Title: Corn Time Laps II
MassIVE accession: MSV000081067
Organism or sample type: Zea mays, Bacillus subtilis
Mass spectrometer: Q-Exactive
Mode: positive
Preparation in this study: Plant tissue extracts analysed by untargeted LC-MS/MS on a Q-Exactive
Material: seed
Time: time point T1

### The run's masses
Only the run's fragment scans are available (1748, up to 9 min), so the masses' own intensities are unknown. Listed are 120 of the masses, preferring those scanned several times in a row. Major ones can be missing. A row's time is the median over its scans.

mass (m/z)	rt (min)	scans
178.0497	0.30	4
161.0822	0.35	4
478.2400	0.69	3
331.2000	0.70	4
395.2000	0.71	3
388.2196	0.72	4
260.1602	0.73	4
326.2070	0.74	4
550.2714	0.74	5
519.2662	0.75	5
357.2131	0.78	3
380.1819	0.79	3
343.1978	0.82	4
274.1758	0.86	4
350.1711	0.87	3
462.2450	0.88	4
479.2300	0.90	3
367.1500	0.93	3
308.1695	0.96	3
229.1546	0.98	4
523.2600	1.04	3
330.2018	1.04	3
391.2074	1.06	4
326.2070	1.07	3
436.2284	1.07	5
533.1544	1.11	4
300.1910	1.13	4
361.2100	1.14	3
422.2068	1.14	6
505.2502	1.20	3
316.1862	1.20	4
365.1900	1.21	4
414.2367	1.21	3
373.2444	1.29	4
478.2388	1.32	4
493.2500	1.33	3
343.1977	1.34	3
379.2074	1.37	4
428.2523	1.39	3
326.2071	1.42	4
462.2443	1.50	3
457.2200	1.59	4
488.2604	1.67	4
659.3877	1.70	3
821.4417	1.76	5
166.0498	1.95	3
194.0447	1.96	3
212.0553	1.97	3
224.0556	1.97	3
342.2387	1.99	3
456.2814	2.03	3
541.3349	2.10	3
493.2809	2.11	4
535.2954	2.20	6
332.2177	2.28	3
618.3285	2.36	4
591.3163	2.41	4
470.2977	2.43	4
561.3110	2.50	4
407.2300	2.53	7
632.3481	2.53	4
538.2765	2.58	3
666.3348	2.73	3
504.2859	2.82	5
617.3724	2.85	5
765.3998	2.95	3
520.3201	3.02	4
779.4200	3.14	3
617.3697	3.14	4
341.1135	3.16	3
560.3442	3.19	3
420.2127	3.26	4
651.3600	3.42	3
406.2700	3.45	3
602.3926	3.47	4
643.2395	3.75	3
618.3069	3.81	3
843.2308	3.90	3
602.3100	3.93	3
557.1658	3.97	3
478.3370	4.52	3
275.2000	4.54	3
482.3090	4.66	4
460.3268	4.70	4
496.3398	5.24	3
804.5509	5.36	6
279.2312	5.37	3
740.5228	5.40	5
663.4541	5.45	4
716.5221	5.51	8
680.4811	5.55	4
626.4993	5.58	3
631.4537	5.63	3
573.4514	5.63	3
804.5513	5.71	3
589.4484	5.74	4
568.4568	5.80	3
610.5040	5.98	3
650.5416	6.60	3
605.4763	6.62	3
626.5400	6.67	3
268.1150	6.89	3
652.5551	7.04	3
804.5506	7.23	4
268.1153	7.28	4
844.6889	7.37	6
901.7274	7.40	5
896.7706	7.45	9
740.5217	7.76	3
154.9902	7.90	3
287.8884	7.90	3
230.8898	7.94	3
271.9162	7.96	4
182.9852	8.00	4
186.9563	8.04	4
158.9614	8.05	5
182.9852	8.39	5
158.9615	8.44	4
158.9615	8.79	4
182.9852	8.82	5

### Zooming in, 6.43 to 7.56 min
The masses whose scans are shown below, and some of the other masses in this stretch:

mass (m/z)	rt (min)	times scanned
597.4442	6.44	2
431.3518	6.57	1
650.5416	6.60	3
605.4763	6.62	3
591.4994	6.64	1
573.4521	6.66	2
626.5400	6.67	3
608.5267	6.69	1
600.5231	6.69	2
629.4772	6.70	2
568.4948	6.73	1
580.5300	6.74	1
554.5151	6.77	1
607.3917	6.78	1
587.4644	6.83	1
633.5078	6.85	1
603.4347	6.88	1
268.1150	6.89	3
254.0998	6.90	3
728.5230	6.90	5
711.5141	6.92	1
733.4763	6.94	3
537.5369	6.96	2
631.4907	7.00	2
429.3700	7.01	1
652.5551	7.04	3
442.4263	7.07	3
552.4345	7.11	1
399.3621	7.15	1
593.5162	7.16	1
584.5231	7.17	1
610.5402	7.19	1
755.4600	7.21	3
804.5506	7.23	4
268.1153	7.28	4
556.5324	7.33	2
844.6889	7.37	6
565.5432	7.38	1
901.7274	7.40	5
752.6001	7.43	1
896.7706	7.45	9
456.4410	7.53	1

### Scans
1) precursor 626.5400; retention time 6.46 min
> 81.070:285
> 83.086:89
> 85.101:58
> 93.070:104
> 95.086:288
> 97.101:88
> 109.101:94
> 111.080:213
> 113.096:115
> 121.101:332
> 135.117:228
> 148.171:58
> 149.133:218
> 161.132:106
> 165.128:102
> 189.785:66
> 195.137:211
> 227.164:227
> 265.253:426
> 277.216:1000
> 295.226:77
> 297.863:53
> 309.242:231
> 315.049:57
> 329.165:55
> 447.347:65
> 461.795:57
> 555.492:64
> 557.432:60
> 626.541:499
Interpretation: Tentative composition C37H72NO6+.
Peaks:
  81.070 C6H9+
  83.086 C6H11+
  85.101 C6H13+
  93.070 C7H9+
  95.086 C7H11+
  97.101 C7H13+
  109.101 C8H13+
  111.080 C7H11O+
  113.096 C7H13O+
  121.101 C9H13+
  135.117 C10H15+
  149.133 C11H17+
  161.132 C12H17+
  165.128 C11H17O+
  195.137 C12H19O2+
  227.164 C13H23O3+
  265.253 C18H33O+
  277.216 C18H29O2+
  295.226 C18H31O3+
  309.242 C19H33O3+
  626.541 C37H72NO6+ (precursor)

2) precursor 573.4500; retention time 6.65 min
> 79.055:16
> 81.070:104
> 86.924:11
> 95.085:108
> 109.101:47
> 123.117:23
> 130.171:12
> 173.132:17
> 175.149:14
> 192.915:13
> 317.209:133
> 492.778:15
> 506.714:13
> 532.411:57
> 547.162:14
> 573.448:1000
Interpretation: Tentative composition C34H62NaO5+.
Peaks:
  79.055 C6H7+
  81.070 C6H9+
  95.085 C7H11+
  109.101 C8H13+
  123.117 C9H15+
  173.132 C13H17+
  175.149 C13H19+
  317.209 C18H30NaO3+
  573.448 C34H62NaO5+ (precursor)

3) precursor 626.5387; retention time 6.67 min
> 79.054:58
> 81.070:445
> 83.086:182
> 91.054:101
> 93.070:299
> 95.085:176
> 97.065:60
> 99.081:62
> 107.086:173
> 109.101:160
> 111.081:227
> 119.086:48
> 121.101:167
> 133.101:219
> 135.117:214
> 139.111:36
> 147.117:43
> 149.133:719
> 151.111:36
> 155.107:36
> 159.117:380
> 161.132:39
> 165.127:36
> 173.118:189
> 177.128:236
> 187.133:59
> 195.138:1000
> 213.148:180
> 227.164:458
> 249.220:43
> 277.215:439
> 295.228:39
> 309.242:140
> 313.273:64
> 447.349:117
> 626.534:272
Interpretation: Likely formula C37H68O6 ([M+NH4]+, ion C37H72NO6+).
Peaks:
  79.054 C6H7+
  81.070 C6H9+
  83.086 C6H11+
  91.054 C7H7+
  93.070 C7H9+
  95.085 C7H11+
  97.065 C6H9O+
  99.081 C6H11O+
  107.086 C8H11+
  109.101 C8H13+
  111.081 C7H11O+
  119.086 C9H11+
  121.101 C9H13+
  133.101 C10H13+
  135.117 C10H15+
  147.117 C11H15+
  149.133 C11H17+
  159.117 C12H15+
  173.118 C9H17O3+
  177.128 C12H17O+
  187.133 C10H19O3+
  195.138 C12H19O2+
  213.148 C12H21O3+
  227.164 C13H23O3+
  249.220 C17H29O+
  277.215 C18H29O2+
  309.242 C19H33O3+
  313.273 C19H37O3+
  626.534 C37H72NO6+ (precursor)

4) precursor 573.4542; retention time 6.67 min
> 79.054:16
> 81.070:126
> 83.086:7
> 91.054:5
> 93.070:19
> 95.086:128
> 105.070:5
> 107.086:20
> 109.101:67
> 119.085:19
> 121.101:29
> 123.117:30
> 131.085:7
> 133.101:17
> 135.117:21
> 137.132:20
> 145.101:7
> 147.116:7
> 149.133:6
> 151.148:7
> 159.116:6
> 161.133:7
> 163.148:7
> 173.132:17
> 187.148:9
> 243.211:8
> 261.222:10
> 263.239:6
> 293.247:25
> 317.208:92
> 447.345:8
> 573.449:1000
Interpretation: Fragments with one fitting formula: 173.132 C13H17+, 163.148 C12H19+, 161.133 C12H17+, 151.148 C11H19+, 147.116 C11H15+, 145.101 C11H13+, 137.132 C10H17+, 135.117 C10H15+, 133.101 C10H13+, 131.085 C10H11+, 123.117 C9H15+, 121.101 C9H13+, 119.085 C9H11+, 109.101 C8H13+, 107.086 C8H11+, 95.086 C7H11+, 93.070 C7H9+, 83.086 C6H11+, 81.070 C6H9+, 79.054 C6H7+.

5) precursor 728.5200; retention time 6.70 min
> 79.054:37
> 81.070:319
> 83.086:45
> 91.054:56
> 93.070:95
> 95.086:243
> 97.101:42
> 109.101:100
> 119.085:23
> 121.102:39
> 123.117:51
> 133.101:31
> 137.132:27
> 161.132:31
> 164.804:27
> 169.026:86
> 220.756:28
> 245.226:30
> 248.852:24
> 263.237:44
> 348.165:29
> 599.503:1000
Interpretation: [M+NH4]+ of C40H71O8P; probably CCCCCC=CCC=CCCCCCCCC(=O)OCC(COP(=O)(O)OC)OC(=O)CCCCCCCC=CCC=CCCCCC or a near isomer.
Peaks:
  81.070 C6H9+
  83.086 C6H11+
  91.054 C7H7+
  93.070 C7H9+
  95.086 C7H11+
  97.101 C7H13+
  109.101 C8H13+
  123.117 C9H15+
  169.026 C4H10O5P+
  263.237 C18H31O+
  599.503 C39H67O4+

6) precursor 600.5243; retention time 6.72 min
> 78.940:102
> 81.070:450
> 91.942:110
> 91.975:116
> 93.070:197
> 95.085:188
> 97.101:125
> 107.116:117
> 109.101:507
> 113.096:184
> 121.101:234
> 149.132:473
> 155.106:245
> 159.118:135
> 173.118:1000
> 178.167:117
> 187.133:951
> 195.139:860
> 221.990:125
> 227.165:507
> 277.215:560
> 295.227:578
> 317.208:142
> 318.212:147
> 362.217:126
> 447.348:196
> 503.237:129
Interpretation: Tentative composition C35H70NO6+.
Peaks:
  81.070 C6H9+
  93.070 C7H9+
  95.085 C7H11+
  97.101 C7H13+
  109.101 C8H13+
  113.096 C7H13O+
  121.101 C9H13+
  149.132 C11H17+
  155.106 C9H15O2+
  159.118 C12H15+
  173.118 C9H17O3+
  187.133 C10H19O3+
  195.139 C12H19O2+
  227.165 C13H23O3+
  277.215 C18H29O2+
  295.227 C18H31O3+

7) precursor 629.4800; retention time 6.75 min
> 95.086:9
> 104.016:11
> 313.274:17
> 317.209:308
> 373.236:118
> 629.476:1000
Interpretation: Tentative composition C37H66NaO6+.
Peaks:
  313.274 C19H37O3+
  317.209 C18H30NaO3+
  373.236 C21H34NaO4+
  629.476 C37H66NaO6+ (precursor)

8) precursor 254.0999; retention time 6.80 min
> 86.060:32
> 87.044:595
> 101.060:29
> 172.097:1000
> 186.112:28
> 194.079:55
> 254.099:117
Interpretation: Tentatively 2-[acetyl(2-acetyloxyethyl)amino]ethyl acetate, CC(=O)OCCN(CCOC(C)=O)C(C)=O (C10H17NO5, [M+Na]+).
Peaks:
  87.044 C4H7O2+ (C6H10NNaO3 lost)
  172.097 C8H14NO3+ (C2H3NaO2 lost)
  194.079 C8H13NNaO3+ (C2H4O2 lost)
  254.099 C10H17NNaO5+ (precursor)
Candidates for C10H17NO5 [M+Na]+, with the chance of each:
  2-[acetyl(2-acetyloxyethyl)amino]ethyl acetate, CC(=O)OCCN(CCOC(C)=O)C(C)=O (0.65)
  other (0.35)

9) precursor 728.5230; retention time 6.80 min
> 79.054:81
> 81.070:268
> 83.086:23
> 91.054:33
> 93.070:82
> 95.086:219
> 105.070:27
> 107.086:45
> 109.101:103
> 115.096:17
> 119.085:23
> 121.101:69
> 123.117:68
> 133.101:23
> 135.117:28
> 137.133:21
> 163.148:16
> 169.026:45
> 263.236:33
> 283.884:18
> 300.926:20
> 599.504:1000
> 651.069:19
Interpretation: [M+NH4]+ of C40H71O8P; probably CCCCCC=CCC=CCCCCCCCC(=O)OCC(COP(=O)(O)OC)OC(=O)CCCCCCCC=CCC=CCCCCC or a near isomer. Likely class: Glycerophospholipids.
Peaks:
  79.054 C6H7+
  81.070 C6H9+
  93.070 C7H9+
  95.086 C7H11+
  107.086 C8H11+
  109.101 C8H13+
  121.101 C9H13+
  123.117 C9H15+
  169.026 C4H10O5P+
  599.504 C39H67O4+

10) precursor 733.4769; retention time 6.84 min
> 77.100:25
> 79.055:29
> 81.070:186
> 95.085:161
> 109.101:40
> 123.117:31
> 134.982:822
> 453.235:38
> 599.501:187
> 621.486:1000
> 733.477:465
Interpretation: Tentative composition C40H71NaO8P+. Likely class: Glycerophospholipids.
Peaks:
  81.070 C6H9+
  95.085 C7H11+
  134.982 CH5NaO4P+
  733.477 C40H71NaO8P+ (precursor)

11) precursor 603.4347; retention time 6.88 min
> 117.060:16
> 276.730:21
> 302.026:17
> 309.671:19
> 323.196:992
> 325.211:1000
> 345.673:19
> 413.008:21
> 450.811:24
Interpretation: Ranked ion formulas (unconfirmed): C35H59N2O6+, score 0.16.

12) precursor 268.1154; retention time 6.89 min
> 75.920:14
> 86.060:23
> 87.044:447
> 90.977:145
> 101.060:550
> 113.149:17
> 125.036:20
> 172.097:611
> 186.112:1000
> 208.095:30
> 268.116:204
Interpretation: Likely formula C11H19NO5 ([M+Na]+, ion C11H19NNaO5+). Another ion of the same compound would help confirm this.
Peaks:
  87.044 C4H7O2+ (C7H12NNaO3 lost)
  101.060 C5H9O2+ (C6H10NNaO3 lost)
  172.097 C8H14NO3+ (C3H5NaO2 lost)
  186.112 C9H16NO3+ (C2H3NaO2 lost)
  268.116 C11H19NNaO5+ (precursor)

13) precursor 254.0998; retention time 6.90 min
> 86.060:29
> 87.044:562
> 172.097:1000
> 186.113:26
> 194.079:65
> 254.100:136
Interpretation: Tentatively 2-[acetyl(2-acetyloxyethyl)amino]ethyl acetate, CC(=O)OCCN(CCOC(C)=O)C(C)=O (C10H17NO5, [M+Na]+). Likely class: Carboxylic acids and derivatives.
Peaks:
  87.044 C4H7O2+ (C6H10NNaO3 lost)
  172.097 C8H14NO3+ (C2H3NaO2 lost)
  194.079 C8H13NNaO3+ (C2H4O2 lost)
  254.100 C10H17NNaO5+ (precursor)
Candidates for C10H17NO5 [M+Na]+, with the chance of each:
  2-[acetyl(2-acetyloxyethyl)amino]ethyl acetate, CC(=O)OCCN(CCOC(C)=O)C(C)=O (0.65)
  other (0.35)

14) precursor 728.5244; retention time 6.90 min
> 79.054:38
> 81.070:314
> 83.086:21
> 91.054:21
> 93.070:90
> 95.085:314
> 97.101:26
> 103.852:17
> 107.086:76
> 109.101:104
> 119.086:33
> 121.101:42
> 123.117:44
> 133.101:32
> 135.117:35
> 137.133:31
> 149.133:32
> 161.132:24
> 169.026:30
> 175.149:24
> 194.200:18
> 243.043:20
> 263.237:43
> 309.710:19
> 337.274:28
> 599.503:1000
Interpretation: [M+NH4]+ of C40H71O8P; probably CCCCCC=CCC=CCCCCCCCC(=O)OCC(COP(=O)(O)OC)OC(=O)CCCCCCCC=CCC=CCCCCC or a near isomer. Likely class: Glycerophospholipids.
Peaks:
  81.070 C6H9+
  93.070 C7H9+
  95.085 C7H11+
  107.086 C8H11+
  109.101 C8H13+
  121.101 C9H13+
  123.117 C9H15+
  263.237 C18H31O+
  599.503 C39H67O4+

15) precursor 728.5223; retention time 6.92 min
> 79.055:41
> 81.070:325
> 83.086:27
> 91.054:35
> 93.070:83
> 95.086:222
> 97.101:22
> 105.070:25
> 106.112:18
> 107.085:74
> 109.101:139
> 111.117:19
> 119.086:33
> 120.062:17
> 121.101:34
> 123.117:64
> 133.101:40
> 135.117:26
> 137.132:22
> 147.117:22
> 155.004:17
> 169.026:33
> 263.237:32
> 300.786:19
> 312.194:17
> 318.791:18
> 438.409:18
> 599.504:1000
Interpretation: [M+NH4]+ of C40H71O8P; probably CCCCCC=CCC=CCCCCCCCC(=O)OCC(COP(=O)(O)OC)OC(=O)CCCCCCCC=CCC=CCCCCC or a near isomer. Likely class: Glycerophospholipids.
Peaks:
  79.055 C6H7+
  81.070 C6H9+
  93.070 C7H9+
  95.086 C7H11+
  107.085 C8H11+
  109.101 C8H13+
  123.117 C9H15+
  133.101 C10H13+
  599.504 C39H67O4+

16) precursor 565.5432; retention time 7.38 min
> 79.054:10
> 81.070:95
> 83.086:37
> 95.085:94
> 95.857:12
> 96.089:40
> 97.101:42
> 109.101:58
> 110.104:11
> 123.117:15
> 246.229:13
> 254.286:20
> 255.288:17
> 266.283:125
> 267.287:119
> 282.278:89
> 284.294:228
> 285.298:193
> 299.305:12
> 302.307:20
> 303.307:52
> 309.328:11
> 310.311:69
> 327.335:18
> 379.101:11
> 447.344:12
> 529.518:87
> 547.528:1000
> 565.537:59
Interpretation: Fragments with one fitting formula: 109.101 C8H13+, 95.085 C7H11+, 81.070 C6H9+.

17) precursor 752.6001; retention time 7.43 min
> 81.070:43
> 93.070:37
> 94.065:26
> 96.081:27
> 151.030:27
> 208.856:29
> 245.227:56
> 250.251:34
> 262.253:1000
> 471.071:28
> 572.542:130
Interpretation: Tentative composition C44H82NO8+. Likely class: Sphingolipids.
Peaks:
  81.070 C6H9+
  245.227 C18H29+
  262.253 C18H32N+
  572.542 C38H70NO2+ (C6H12O6 lost)

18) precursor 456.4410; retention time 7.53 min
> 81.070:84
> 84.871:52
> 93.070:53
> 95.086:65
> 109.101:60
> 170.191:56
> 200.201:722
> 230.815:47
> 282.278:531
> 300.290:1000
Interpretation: Ranked ion formulas (unconfirmed): C28H58NO3+, score 0.88. Top candidate: [M+H]+ of C28H57NO3. Assuming C28H58NO3+: assigned product ions: 300.290 C18H38NO2+, 282.278 C18H36NO+, 200.201 C12H26NO+, 170.191 C11H24N+, 109.101 C8H13+, 95.086 C7H11+, 93.070 C7H9+, 81.070 C6H9+.

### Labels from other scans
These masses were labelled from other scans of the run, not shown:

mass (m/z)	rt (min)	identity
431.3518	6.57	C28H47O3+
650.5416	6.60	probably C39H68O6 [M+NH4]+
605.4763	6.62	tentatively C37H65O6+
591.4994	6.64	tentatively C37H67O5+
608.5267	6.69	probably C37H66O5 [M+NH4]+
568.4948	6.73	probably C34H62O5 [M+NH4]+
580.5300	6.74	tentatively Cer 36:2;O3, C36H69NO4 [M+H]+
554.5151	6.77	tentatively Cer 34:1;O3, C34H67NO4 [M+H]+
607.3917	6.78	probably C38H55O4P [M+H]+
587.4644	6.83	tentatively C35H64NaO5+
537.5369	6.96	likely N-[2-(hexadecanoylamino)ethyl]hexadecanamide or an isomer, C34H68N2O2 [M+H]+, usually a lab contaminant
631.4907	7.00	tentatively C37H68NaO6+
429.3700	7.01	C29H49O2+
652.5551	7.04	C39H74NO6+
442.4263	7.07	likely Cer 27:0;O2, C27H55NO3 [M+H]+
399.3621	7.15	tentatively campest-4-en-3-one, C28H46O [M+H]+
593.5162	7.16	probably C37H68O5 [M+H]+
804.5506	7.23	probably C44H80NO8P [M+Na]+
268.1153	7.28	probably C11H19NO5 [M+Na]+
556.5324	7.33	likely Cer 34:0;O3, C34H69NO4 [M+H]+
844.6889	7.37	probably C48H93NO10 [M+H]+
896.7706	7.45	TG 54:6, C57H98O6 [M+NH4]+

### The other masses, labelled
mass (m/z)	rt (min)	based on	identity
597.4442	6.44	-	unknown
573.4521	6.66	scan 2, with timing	probably [M+Na]+ of the molecule that gives 568.4948 (C34H62O5)
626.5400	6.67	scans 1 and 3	probably C37H68O6 [M+NH4]+
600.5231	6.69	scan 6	tentatively C35H70NO6+
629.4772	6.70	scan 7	tentatively C37H66NaO6+
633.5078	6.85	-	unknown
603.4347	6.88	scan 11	unknown
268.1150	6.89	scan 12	probably C11H19NO5 [M+Na]+
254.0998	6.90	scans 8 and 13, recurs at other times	tentatively 2-[acetyl(2-acetyloxyethyl)amino]ethyl acetate, C10H17NO5 [M+Na]+, usually a lab contaminant (perhaps background, or a peak's tail)
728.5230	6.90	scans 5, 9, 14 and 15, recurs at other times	likely CCCCCC=CCC=CCCCCCCCC(=O)OCC(COP(=O)(O)OC)OC(=O)CCCCCCCC=CCC=CCCCCC or an isomer, C40H71O8P [M+NH4]+ (perhaps background, or a peak's tail)
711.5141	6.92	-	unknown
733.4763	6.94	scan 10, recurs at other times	tentatively C40H71NaO8P+ (perhaps background, or a peak's tail)
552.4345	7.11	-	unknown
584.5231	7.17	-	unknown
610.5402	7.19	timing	probably [M+NH4]+ of the molecule that gives 593.5162 (C37H68O5)
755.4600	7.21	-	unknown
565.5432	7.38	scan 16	unknown
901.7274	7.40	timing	probably [M+Na]+ of the molecule that gives 896.7706 (TG 54:6)
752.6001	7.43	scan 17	tentatively C44H82NO8+
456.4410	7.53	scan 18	unknown

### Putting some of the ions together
- At 6.73 min, 2 masses probably come from one molecule, C34H62O5: 568.4948 [M+NH4]+ and 573.4521 [M+Na]+.
- At 7.16 min, 2 masses probably come from one molecule, C37H68O5: 593.5162 [M+H]+ and 610.5402 [M+NH4]+.
- At 7.45 min, 2 masses probably come from one molecule, TG 54:6 (C57H98O6): 896.7706 [M+NH4]+ and 901.7274 [M+Na]+.